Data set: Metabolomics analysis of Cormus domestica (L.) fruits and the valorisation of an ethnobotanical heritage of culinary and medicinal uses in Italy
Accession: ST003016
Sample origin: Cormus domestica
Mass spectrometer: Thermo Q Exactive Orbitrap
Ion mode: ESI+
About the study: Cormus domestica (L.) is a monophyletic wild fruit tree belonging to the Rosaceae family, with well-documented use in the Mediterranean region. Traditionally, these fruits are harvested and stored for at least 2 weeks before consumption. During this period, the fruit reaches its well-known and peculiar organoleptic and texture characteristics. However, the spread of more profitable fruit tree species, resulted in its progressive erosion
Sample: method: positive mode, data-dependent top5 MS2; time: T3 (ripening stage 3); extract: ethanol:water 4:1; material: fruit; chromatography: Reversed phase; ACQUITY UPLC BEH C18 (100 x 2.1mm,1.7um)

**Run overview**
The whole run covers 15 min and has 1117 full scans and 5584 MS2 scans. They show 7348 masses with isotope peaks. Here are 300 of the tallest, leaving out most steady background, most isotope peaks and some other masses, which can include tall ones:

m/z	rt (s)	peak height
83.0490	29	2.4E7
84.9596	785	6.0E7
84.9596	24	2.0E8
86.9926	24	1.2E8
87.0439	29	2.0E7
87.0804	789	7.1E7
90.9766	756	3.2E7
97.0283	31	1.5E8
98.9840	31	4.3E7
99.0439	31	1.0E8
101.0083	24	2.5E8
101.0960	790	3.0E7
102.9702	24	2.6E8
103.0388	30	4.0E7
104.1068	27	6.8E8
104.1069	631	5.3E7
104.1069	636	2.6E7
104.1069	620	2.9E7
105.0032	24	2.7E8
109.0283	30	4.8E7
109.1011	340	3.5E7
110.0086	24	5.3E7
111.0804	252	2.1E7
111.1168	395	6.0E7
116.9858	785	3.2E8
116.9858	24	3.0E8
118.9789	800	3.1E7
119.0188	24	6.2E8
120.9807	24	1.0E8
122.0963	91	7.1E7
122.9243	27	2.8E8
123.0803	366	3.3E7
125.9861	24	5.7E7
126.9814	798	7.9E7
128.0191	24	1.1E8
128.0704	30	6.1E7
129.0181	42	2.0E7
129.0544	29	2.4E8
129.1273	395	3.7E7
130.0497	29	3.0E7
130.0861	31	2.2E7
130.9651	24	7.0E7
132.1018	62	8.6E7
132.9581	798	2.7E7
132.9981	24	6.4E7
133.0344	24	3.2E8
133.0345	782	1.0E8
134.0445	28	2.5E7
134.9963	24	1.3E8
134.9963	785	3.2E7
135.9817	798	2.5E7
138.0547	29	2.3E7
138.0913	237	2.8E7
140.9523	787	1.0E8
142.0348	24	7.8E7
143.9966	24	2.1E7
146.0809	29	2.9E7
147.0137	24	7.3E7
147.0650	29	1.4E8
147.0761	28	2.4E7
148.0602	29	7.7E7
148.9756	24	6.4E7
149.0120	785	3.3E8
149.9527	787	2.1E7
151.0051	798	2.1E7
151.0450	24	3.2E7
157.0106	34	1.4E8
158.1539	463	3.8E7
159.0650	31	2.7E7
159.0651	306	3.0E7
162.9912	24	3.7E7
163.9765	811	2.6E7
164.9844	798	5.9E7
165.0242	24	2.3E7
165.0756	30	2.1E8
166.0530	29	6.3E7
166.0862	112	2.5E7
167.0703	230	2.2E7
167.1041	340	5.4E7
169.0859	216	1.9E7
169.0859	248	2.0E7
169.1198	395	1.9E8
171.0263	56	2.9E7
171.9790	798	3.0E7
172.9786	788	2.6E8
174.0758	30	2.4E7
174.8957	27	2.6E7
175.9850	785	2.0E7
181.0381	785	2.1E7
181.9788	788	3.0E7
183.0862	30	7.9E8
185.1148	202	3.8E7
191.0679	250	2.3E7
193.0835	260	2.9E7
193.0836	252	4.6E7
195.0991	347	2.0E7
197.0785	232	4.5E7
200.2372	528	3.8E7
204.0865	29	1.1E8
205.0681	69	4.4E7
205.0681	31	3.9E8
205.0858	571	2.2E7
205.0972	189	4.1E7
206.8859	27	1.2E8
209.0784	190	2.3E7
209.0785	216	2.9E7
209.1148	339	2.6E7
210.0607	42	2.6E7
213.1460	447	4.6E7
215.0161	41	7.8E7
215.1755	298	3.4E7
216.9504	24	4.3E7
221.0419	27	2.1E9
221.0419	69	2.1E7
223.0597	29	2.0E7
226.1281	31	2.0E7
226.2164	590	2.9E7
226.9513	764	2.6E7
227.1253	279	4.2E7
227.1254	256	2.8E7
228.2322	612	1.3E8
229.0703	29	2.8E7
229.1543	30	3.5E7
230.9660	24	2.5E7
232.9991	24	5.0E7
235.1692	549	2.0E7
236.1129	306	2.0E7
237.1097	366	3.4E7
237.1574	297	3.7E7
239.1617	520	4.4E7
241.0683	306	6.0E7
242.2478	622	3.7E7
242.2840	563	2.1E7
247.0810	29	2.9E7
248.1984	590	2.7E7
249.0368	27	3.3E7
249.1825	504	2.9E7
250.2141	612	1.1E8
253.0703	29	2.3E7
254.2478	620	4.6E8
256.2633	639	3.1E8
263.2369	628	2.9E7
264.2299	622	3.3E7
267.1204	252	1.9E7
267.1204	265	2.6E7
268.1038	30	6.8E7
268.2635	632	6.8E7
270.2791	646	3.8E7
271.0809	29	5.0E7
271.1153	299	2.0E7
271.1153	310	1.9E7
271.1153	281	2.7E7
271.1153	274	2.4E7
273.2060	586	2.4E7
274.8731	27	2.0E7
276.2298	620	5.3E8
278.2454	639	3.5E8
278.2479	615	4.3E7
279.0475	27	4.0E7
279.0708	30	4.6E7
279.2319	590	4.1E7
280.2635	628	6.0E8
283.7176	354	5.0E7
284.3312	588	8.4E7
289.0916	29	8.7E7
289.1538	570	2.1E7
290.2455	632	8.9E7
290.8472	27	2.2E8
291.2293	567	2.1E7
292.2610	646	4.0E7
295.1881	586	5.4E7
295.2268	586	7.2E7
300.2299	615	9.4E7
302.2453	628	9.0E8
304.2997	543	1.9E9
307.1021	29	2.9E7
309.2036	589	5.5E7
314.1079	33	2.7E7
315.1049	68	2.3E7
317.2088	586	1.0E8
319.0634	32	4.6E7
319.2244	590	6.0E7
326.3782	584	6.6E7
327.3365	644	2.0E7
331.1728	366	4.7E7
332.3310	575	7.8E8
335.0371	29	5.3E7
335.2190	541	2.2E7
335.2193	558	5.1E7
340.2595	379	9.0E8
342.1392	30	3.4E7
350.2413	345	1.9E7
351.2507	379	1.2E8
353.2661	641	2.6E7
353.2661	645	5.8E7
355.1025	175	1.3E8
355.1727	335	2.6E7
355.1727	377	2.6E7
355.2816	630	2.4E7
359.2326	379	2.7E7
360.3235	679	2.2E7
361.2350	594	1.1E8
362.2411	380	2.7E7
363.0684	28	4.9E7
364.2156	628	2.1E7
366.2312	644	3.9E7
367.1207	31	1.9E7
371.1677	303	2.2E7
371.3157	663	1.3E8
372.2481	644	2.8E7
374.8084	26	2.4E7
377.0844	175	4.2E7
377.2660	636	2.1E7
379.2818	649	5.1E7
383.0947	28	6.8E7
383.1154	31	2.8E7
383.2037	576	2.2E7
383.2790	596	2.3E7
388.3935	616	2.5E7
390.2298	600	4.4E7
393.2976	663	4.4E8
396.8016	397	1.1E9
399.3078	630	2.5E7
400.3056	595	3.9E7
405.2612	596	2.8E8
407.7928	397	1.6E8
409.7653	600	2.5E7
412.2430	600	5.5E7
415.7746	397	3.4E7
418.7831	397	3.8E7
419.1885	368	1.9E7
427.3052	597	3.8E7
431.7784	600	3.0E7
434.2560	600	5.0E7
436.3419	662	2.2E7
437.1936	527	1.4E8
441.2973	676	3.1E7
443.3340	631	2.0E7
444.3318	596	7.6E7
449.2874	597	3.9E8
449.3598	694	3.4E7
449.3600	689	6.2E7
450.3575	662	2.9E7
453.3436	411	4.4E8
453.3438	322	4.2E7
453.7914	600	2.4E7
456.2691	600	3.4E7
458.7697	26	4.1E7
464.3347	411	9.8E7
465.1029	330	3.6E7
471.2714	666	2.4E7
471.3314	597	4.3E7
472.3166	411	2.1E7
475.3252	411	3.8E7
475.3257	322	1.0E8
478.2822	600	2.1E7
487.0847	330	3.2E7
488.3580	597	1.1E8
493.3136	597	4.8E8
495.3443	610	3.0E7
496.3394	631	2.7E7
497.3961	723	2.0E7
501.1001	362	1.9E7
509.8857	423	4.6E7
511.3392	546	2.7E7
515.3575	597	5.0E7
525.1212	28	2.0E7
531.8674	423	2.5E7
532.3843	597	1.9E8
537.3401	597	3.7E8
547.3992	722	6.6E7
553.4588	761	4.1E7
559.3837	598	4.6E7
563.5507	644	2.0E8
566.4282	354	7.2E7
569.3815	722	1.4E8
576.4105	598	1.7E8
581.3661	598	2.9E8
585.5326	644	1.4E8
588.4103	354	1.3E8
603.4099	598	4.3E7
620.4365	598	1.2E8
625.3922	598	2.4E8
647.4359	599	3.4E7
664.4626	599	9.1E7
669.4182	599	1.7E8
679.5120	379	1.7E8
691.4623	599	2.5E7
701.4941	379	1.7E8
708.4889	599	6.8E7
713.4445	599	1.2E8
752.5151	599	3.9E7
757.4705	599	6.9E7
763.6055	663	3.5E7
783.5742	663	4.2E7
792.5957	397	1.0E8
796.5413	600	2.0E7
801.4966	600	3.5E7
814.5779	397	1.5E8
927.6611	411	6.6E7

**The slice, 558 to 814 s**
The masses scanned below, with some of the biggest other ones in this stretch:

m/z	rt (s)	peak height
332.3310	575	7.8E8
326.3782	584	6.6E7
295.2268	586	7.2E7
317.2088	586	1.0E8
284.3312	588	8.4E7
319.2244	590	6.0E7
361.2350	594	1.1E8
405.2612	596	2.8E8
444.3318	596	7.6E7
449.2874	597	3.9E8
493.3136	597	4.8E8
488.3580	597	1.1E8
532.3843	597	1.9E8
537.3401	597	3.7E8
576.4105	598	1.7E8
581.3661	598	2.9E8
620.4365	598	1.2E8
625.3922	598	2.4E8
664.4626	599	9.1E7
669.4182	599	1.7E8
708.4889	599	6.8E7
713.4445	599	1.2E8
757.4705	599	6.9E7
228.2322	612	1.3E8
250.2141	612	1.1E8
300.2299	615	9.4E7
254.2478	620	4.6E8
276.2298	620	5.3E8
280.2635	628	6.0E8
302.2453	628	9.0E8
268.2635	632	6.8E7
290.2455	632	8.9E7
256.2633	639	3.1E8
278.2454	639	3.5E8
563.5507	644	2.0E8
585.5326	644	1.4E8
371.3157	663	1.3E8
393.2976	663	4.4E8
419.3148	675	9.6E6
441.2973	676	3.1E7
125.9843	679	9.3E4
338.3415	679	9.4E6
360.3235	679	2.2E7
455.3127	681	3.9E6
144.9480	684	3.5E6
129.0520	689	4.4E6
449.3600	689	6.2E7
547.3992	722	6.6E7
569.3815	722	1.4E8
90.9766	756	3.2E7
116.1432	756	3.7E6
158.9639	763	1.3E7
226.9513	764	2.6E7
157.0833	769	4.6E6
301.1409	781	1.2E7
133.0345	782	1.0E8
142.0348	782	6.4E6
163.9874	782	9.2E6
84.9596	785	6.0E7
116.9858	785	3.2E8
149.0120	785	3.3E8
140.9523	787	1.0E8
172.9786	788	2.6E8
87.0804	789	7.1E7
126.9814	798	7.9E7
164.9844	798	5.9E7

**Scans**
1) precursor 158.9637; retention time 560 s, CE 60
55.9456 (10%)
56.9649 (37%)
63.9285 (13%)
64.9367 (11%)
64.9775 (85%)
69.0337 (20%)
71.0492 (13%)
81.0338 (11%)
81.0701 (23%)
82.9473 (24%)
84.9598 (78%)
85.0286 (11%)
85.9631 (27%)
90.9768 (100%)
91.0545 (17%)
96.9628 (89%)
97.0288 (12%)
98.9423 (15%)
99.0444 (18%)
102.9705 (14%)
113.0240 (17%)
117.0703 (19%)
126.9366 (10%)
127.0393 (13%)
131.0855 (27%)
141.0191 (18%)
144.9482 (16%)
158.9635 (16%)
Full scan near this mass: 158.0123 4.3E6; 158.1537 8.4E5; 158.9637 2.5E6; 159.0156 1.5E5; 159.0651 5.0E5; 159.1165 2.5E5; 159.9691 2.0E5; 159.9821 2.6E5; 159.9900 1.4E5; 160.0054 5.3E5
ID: Losses from the precursor: C2H4O2 to 98.9423. No formula scored well. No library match.

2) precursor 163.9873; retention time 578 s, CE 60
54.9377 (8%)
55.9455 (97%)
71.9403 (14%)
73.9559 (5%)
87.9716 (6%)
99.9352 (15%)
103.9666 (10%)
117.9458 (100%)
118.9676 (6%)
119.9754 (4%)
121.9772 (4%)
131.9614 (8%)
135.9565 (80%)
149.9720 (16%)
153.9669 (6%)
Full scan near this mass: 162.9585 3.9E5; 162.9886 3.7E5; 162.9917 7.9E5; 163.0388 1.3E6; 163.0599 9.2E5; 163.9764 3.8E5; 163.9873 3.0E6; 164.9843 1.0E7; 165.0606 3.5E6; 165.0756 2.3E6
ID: Likely inorganic or metal-containing ion. Confidence 0.80.

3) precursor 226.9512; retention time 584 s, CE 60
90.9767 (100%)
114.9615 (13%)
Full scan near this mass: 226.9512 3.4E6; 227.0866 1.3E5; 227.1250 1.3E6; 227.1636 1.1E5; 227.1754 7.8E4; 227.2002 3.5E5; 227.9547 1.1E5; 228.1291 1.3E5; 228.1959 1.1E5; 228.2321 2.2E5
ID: Likely salt cluster ion. Confidence 0.97.

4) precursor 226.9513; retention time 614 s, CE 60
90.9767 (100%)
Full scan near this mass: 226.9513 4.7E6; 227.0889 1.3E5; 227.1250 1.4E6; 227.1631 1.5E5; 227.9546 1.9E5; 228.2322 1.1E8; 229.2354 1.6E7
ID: Likely salt cluster ion. Confidence 0.97.

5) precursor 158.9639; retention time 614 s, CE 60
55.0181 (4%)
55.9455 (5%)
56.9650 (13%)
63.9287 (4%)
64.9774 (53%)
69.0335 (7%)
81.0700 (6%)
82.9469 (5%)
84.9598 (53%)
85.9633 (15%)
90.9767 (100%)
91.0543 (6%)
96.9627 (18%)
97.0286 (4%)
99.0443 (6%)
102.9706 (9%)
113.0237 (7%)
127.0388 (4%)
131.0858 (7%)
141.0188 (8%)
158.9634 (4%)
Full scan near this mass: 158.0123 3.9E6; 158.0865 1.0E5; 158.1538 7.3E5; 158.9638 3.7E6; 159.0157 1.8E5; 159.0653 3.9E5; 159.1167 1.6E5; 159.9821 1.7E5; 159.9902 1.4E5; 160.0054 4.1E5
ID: Likely salt cluster ion. This scan alone may not settle the call. Confidence 0.78.

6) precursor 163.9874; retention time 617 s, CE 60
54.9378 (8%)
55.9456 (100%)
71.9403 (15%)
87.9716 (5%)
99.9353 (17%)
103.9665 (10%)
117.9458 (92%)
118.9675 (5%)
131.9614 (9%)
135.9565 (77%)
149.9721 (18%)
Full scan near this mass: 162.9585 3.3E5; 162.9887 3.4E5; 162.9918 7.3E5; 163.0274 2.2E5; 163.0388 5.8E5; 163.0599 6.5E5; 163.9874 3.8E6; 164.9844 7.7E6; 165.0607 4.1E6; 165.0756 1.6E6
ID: Likely inorganic or metal-containing ion. Confidence 0.80.

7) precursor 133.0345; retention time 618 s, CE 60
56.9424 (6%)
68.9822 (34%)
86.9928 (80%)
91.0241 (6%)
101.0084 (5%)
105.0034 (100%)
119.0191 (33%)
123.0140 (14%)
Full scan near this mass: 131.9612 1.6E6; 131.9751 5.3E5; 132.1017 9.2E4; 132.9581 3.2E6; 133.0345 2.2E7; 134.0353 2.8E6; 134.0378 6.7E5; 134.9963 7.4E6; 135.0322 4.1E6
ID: Reads as magnesium adduct ion (MgC3H9O4+). Confidence 0.97.

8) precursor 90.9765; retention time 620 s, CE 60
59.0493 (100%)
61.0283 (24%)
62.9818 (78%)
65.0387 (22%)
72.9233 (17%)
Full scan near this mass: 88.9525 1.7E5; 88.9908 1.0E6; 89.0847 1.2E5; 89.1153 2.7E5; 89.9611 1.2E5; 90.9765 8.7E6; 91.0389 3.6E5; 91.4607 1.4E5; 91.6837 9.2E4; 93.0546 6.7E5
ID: Losses from the precursor: CO to 62.9818. No formula scored well. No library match.

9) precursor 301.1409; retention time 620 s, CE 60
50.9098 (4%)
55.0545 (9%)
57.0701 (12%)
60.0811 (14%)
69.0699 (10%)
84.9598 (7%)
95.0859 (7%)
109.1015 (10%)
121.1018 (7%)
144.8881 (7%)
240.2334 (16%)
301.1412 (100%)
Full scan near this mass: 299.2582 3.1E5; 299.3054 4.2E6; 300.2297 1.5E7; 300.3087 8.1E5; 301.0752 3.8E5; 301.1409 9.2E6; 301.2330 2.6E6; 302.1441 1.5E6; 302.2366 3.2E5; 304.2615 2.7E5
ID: Best ion formula, uncertain: C16H22NaO4+. This scan alone may not settle the call. Confidence 0.73.
Annotated peaks: 55.0545 C4H7+ | 57.0701 C4H9+ | 69.0699 C5H9+ | 95.0859 C7H11+ | 109.1015 C8H13+ loss of C8H9NaO4 | 121.1018 C9H13+ loss of C7H9NaO4 | 301.1412 precursor

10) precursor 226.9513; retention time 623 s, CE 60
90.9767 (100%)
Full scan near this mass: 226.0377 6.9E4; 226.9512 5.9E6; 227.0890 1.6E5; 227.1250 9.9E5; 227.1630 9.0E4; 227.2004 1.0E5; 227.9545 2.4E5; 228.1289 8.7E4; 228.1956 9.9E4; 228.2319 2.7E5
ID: Likely salt cluster ion. Confidence 0.97.

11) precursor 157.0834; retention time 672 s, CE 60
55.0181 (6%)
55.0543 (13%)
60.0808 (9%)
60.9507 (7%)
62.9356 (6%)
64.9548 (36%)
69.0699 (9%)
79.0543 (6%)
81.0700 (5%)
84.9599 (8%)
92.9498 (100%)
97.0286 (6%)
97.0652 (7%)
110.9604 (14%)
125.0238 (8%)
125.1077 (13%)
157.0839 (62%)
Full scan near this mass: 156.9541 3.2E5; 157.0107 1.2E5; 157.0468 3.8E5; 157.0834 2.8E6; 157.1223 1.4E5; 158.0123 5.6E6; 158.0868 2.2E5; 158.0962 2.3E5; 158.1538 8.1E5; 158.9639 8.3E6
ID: By mass alone: 97.0286 C5H5O2+. No formula scored well. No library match.

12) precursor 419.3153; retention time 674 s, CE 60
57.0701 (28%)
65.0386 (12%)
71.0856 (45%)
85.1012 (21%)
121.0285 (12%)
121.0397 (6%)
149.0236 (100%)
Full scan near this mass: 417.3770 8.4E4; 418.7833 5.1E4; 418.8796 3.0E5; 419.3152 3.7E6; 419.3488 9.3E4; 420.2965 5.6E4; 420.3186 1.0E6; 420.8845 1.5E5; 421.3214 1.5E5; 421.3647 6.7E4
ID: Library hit: Diisononyl phthalate; C26H42O4; [M+H]+; CC(C)CCCCCCOC(=O)c1ccccc1C(=O)OCCCCCCC(C)C. Stereochemistry is not determined.
Annotated peaks: 57.0701 C4H9+ | 71.0856 C5H11+ | 85.1012 C6H13+ | 121.0285 C7H5O2+ | 149.0236 C8H5O3+

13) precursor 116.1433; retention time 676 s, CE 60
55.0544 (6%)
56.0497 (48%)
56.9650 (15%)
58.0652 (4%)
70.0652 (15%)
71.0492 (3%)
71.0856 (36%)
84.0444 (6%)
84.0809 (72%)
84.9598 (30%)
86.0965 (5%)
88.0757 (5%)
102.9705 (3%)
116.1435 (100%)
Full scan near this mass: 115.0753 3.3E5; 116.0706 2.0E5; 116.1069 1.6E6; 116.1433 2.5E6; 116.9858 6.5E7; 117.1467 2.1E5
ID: Best ion formula, uncertain: C7H18N+.

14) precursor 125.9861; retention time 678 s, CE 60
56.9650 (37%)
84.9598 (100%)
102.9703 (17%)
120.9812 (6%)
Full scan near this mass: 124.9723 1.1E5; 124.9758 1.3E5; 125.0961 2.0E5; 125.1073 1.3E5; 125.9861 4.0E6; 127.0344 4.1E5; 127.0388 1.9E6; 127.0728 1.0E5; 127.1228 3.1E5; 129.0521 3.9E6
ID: Reads as calcium adduct ion (CaC3H4NO2+). Confidence 0.65.

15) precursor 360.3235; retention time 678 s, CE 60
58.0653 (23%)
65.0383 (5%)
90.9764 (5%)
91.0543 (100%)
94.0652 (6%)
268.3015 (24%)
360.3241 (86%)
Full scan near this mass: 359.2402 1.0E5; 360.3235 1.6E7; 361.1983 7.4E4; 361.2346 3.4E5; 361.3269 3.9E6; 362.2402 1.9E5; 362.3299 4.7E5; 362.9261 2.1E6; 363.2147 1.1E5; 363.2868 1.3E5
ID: A weak lead: FA 22:1 amide, C22H43NO, [M+Na]+. This ion alone may not settle the call. Confidence 0.54.
Annotated peaks: 58.0653 C3H8N+ | 65.0383 C5H5+ | 91.0543 C7H7+ | 94.0652 C6H8N+ | 360.3241 precursor

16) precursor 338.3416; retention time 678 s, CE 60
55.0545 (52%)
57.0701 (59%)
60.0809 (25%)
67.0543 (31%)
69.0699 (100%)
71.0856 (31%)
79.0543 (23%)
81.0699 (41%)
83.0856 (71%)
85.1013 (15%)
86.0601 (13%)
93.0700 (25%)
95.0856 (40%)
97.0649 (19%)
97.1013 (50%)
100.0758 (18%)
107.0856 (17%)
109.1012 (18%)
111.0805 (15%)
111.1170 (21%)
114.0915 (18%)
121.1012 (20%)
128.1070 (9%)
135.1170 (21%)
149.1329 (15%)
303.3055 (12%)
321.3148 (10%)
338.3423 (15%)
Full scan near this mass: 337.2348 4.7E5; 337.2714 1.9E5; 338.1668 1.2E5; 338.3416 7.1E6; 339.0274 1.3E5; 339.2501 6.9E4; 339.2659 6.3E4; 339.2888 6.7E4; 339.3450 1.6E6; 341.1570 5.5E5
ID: Appears at about the same time as scan 15, and together they fit one molecule, C22H43NO, as [M+Na]+ there and [M+H]+ here. [M+H]+ of FA 22:1 amide, C22H43NO; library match, given at the level the spectrum supports.
Annotated peaks: 55.0545 C4H7+ | 57.0701 C4H9+ | 67.0543 C5H7+ | 69.0699 C5H9+ | 71.0856 C5H11+ | 79.0543 C6H7+ | 81.0699 C6H9+ | 83.0856 C6H11+ | 85.1013 C6H13+ | 86.0601 C4H8NO+ | 93.0700 C7H9+ | 95.0856 C7H11+ | 97.0649 C6H9O+ | 97.1013 C7H13+ | 100.0758 C5H10NO+ | 107.0856 C8H11+ | 109.1012 C8H13+ | 111.0805 C7H11O+ | 111.1170 C8H15+ | 114.0915 C6H12NO+ | 121.1012 C9H13+ | 128.1070 C7H14NO+ | 135.1170 C10H15+ | 149.1329 C11H17+ | 303.3055 C22H39+ loss of H2O + NH3 | 321.3148 C22H41O+ loss of NH3 | 338.3423 precursor

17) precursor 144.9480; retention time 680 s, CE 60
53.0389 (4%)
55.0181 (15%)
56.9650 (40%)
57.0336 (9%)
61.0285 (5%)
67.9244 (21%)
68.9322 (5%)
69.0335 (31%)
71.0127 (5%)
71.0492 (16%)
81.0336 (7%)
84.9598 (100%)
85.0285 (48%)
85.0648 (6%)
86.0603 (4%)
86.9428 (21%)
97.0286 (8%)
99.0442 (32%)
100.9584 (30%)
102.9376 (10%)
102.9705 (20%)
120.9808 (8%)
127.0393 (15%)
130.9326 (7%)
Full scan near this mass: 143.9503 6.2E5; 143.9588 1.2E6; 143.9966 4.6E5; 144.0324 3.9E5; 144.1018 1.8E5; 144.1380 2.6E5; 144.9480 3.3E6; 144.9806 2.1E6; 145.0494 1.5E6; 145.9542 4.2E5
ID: Likely inorganic or metal-containing ion. Confidence 0.80. The spectrum may be mixed.

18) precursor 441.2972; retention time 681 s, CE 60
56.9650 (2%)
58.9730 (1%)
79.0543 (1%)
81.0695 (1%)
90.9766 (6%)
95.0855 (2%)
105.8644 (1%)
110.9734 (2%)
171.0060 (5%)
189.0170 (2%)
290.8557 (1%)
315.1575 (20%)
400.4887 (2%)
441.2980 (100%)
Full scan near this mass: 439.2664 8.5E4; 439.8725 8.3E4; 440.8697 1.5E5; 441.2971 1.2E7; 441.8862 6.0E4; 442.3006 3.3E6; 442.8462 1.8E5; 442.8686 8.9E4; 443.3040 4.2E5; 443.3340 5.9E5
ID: Appears at about the same time as scan 12, and the two masses fit one molecule, C26H42O4, as [M+H]+ there and [M+Na]+ here. The ion is then C26H42NaO4+.
Annotated peaks: 79.0543 C6H7+ | 81.0695 C6H9+ | 95.0855 C7H11+ | 189.0170 C8H6NaO4+ | 315.1575 C17H24NaO4+ loss of C9H18 | 441.2980 precursor

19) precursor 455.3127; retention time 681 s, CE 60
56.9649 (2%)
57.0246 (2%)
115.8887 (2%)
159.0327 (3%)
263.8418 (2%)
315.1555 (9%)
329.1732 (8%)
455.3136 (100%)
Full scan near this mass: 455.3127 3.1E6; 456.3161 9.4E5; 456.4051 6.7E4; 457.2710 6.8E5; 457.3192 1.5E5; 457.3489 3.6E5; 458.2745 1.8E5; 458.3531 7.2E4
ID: Composition C27H44NaO4+; not identified further. This scan alone may not settle the call.

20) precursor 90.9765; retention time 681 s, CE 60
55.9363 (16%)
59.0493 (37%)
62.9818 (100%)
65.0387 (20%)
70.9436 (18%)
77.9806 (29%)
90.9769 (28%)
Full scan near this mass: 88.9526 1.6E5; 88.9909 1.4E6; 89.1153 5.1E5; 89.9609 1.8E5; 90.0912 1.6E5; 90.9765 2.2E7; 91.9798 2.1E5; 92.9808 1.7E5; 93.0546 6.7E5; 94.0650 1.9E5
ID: Likely salt cluster ion. This scan alone may not settle the call. Confidence 0.78.

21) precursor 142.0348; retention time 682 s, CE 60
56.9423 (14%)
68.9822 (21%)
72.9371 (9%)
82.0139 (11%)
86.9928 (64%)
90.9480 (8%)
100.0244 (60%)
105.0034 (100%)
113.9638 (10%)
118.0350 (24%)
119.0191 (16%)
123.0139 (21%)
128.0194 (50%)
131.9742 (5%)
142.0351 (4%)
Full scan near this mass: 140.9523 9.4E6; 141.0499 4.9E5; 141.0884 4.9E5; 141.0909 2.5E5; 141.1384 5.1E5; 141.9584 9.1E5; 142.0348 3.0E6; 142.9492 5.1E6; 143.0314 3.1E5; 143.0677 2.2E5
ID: Losses from the precursor: C2H2O to 100.0244, C2H4O2 to 82.0139. No formula scored well. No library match.

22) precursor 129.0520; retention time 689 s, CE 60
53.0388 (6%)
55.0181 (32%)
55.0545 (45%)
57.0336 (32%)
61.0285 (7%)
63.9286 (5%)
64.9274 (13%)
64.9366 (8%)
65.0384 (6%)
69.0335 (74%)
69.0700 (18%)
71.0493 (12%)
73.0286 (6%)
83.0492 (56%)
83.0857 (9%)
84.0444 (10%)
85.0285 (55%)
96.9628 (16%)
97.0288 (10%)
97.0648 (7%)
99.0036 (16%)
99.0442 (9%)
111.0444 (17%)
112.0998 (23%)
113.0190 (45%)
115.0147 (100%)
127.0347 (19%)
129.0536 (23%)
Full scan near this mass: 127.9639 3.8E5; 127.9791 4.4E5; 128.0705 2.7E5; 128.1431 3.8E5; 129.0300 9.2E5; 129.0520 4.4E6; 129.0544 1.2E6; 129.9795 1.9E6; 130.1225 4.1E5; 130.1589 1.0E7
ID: Best ion formula, uncertain: C4H10NaO3+.

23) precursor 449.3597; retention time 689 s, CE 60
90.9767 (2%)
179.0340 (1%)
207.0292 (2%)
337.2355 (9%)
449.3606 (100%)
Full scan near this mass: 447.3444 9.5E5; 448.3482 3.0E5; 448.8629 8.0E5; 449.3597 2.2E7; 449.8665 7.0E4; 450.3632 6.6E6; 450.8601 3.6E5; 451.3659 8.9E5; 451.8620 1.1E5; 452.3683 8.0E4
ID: Ion C26H50NaO4+, likely [M+Na]+ of C26H50O4; structure open. Confidence 0.79.
Annotated peaks: 337.2355 C18H34NaO4+ loss of C8H16 | 449.3606 precursor

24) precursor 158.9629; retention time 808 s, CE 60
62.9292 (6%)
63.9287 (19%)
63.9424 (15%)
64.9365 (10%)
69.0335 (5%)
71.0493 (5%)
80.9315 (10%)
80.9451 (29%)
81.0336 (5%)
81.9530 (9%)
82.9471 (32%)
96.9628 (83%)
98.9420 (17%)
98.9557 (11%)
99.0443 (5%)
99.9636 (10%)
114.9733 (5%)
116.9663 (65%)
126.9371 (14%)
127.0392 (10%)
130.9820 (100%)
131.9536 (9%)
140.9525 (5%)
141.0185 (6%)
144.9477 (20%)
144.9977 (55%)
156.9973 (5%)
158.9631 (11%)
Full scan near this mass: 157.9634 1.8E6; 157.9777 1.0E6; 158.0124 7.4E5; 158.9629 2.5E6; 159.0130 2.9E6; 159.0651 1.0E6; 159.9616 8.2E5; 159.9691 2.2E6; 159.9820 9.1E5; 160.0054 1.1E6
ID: Likely salt cluster ion. Confidence 0.80. The spectrum may be mixed.

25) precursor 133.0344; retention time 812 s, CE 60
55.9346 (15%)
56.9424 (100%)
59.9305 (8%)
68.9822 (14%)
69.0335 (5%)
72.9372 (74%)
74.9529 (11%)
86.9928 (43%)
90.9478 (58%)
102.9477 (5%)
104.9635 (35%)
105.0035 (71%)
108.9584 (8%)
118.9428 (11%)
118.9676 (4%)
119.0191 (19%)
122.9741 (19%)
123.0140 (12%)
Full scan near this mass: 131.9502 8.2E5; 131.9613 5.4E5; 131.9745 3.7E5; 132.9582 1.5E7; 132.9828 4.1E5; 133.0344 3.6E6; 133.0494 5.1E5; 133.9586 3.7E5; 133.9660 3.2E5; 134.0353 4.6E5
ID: Reads as magnesium adduct ion (MgC3H9O4+). Confidence 0.83. The spectrum may be mixed.

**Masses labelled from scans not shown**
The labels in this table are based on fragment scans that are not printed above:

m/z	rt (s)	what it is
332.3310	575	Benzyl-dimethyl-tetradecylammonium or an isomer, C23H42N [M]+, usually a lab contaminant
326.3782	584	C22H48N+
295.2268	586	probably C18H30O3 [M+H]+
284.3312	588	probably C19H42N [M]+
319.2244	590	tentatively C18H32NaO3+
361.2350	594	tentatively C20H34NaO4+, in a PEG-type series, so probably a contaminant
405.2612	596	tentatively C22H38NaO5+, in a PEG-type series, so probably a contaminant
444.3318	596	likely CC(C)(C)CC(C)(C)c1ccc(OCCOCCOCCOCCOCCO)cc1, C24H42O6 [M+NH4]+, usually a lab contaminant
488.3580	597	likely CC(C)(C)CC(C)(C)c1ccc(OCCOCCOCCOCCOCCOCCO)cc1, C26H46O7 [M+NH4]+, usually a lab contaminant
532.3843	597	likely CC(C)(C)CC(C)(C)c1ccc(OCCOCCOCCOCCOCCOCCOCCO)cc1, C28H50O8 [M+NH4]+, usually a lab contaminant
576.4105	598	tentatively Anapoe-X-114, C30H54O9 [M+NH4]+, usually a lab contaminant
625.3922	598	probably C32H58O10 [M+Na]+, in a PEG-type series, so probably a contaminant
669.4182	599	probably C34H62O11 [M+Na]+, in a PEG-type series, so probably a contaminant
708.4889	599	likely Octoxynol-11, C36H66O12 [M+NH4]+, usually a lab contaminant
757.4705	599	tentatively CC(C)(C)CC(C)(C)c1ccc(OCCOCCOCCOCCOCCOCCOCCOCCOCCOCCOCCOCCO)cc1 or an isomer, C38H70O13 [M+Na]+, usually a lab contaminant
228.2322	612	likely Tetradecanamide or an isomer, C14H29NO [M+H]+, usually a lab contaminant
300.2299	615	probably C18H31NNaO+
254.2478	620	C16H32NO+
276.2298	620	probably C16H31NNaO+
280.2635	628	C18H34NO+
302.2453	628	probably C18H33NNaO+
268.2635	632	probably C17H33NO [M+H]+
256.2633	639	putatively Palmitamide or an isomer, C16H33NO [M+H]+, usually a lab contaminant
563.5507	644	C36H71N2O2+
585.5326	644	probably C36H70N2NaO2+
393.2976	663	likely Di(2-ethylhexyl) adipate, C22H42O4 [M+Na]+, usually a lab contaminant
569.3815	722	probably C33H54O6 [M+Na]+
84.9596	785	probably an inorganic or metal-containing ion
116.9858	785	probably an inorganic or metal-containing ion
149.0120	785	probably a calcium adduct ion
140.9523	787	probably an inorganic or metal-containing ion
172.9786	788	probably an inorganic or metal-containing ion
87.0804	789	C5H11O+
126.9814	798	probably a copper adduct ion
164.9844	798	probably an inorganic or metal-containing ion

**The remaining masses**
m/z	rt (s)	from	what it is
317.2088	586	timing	probably [M+Na]+ of the molecule that gives 295.2268 (C18H30O3)
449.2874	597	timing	probably [M+Na]+ of the molecule that gives 444.3318 (likely CC(C)(C)CC(C)(C)c1ccc(OCCOCCOCCOCCOCCO)cc1), usually a lab contaminant
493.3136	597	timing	probably [M+Na]+ of the molecule that gives 488.3580 (C26H46O7), usually a lab contaminant
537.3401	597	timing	probably [M+Na]+ of the molecule that gives 532.3843 (C28H50O8), usually a lab contaminant
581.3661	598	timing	probably [M+Na]+ of the molecule that gives 576.4105 (tentatively Anapoe-X-114), usually a lab contaminant
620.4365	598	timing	probably [M+NH4]+ of the molecule that gives 625.3922 (C32H58O10), in a PEG-type series, so probably a contaminant
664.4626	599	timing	probably [M+NH4]+ of the molecule that gives 669.4182 (C34H62O11), in a PEG-type series, so probably a contaminant
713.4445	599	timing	probably [M+Na]+ of the molecule that gives 708.4889 (likely Octoxynol-11), usually a lab contaminant
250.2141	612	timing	probably [M+Na]+ of the molecule that gives 228.2322 (likely Tetradecanamide or an isomer), usually a lab contaminant
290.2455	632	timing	probably [M+Na]+ of the molecule that gives 268.2635 (C17H33NO)
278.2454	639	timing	probably [M+Na]+ of the molecule that gives 256.2633 (putatively Palmitamide or an isomer), usually a lab contaminant
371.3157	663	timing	probably [M+H]+ of the molecule that gives 393.2976 (likely Di(2-ethylhexyl) adipate), usually a lab contaminant
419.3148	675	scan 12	putatively Diisononyl phthalate or an isomer, C26H42O4 [M+H]+, usually a lab contaminant
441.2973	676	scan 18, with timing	probably [M+Na]+ of the molecule that gives 419.3148 (putatively Diisononyl phthalate or an isomer), usually a lab contaminant
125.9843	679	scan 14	probably a calcium adduct ion
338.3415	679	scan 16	putatively FA 22:1 amide, C22H43NO [M+H]+, usually a lab contaminant
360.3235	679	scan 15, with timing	probably [M+Na]+ of the molecule that gives 338.3415 (putatively FA 22:1 amide), usually a lab contaminant
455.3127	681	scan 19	probably C27H44NaO4+
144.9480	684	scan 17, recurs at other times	probably an inorganic or metal-containing ion (perhaps background, or a peak's tail)
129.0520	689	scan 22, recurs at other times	tentatively C4H10NaO3+ (perhaps background, or a peak's tail)
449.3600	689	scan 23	probably C26H50O4 [M+Na]+
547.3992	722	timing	probably [M+H]+ of the molecule that gives 569.3815 (C33H54O6)
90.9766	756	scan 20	probably a salt cluster ion
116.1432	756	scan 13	tentatively C7H18N+
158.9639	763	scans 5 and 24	probably a salt cluster ion
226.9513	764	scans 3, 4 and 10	probably a salt cluster ion
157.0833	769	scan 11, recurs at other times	unknown (perhaps background, or a peak's tail)
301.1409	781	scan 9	tentatively C16H22NaO4+
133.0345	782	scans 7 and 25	probably a magnesium adduct ion
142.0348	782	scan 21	unknown
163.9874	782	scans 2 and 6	probably an inorganic or metal-containing ion

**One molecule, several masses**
- At 586 s, 2 masses probably come from one molecule, C18H30O3: 295.2268 [M+H]+ and 317.2088 [M+Na]+.
- At 596 s, 2 masses probably come from one molecule, likely CC(C)(C)CC(C)(C)c1ccc(OCCOCCOCCOCCOCCO)cc1 (C24H42O6), usually a lab contaminant: 444.3318 [M+NH4]+ and 449.2874 [M+Na]+.
- At 597 s, 2 masses probably come from one molecule, likely CC(C)(C)CC(C)(C)c1ccc(OCCOCCOCCOCCOCCOCCOCCO)cc1 (C28H50O8), usually a lab contaminant: 532.3843 [M+NH4]+ and 537.3401 [M+Na]+.
- At 597 s, 2 masses probably come from one molecule, likely CC(C)(C)CC(C)(C)c1ccc(OCCOCCOCCOCCOCCOCCO)cc1 (C26H46O7), usually a lab contaminant: 488.3580 [M+NH4]+ and 493.3136 [M+Na]+.
- At 598 s, 2 masses probably come from one molecule, tentatively Anapoe-X-114 (C30H54O9), usually a lab contaminant: 576.4105 [M+NH4]+ and 581.3661 [M+Na]+.
- At 598 s, 2 masses probably come from one molecule, C32H58O10, in a PEG-type series, so probably a contaminant: 625.3922 [M+Na]+ and 620.4365 [M+NH4]+.
- At 599 s, 2 masses probably come from one molecule, likely Octoxynol-11 (C36H66O12), usually a lab contaminant: 708.4889 [M+NH4]+ and 713.4445 [M+Na]+.
- At 599 s, 2 masses probably come from one molecule, C34H62O11, in a PEG-type series, so probably a contaminant: 669.4182 [M+Na]+ and 664.4626 [M+NH4]+.
- At 612 s, 2 masses probably come from one molecule, likely Tetradecanamide or an isomer (C14H29NO), usually a lab contaminant: 228.2322 [M+H]+ and 250.2141 [M+Na]+.
- At 632 s, 2 masses probably come from one molecule, C17H33NO: 268.2635 [M+H]+ and 290.2455 [M+Na]+.
- At 639 s, 2 masses probably come from one molecule, putatively Palmitamide or an isomer (C16H33NO), usually a lab contaminant: 256.2633 [M+H]+ and 278.2454 [M+Na]+.
- At 663 s, 2 masses probably come from one molecule, likely Di(2-ethylhexyl) adipate (C22H42O4), usually a lab contaminant: 393.2976 [M+Na]+ and 371.3157 [M+H]+.
- At 675 s, 2 masses probably come from one molecule, putatively Diisononyl phthalate or an isomer (C26H42O4), usually a lab contaminant: 419.3148 [M+H]+ and 441.2973 [M+Na]+.
- At 679 s, 2 masses probably come from one molecule, putatively FA 22:1 amide (C22H43NO), usually a lab contaminant: 338.3415 [M+H]+ and 360.3235 [M+Na]+.
- At 722 s, 2 masses probably come from one molecule, C33H54O6: 569.3815 [M+Na]+ and 547.3992 [M+H]+.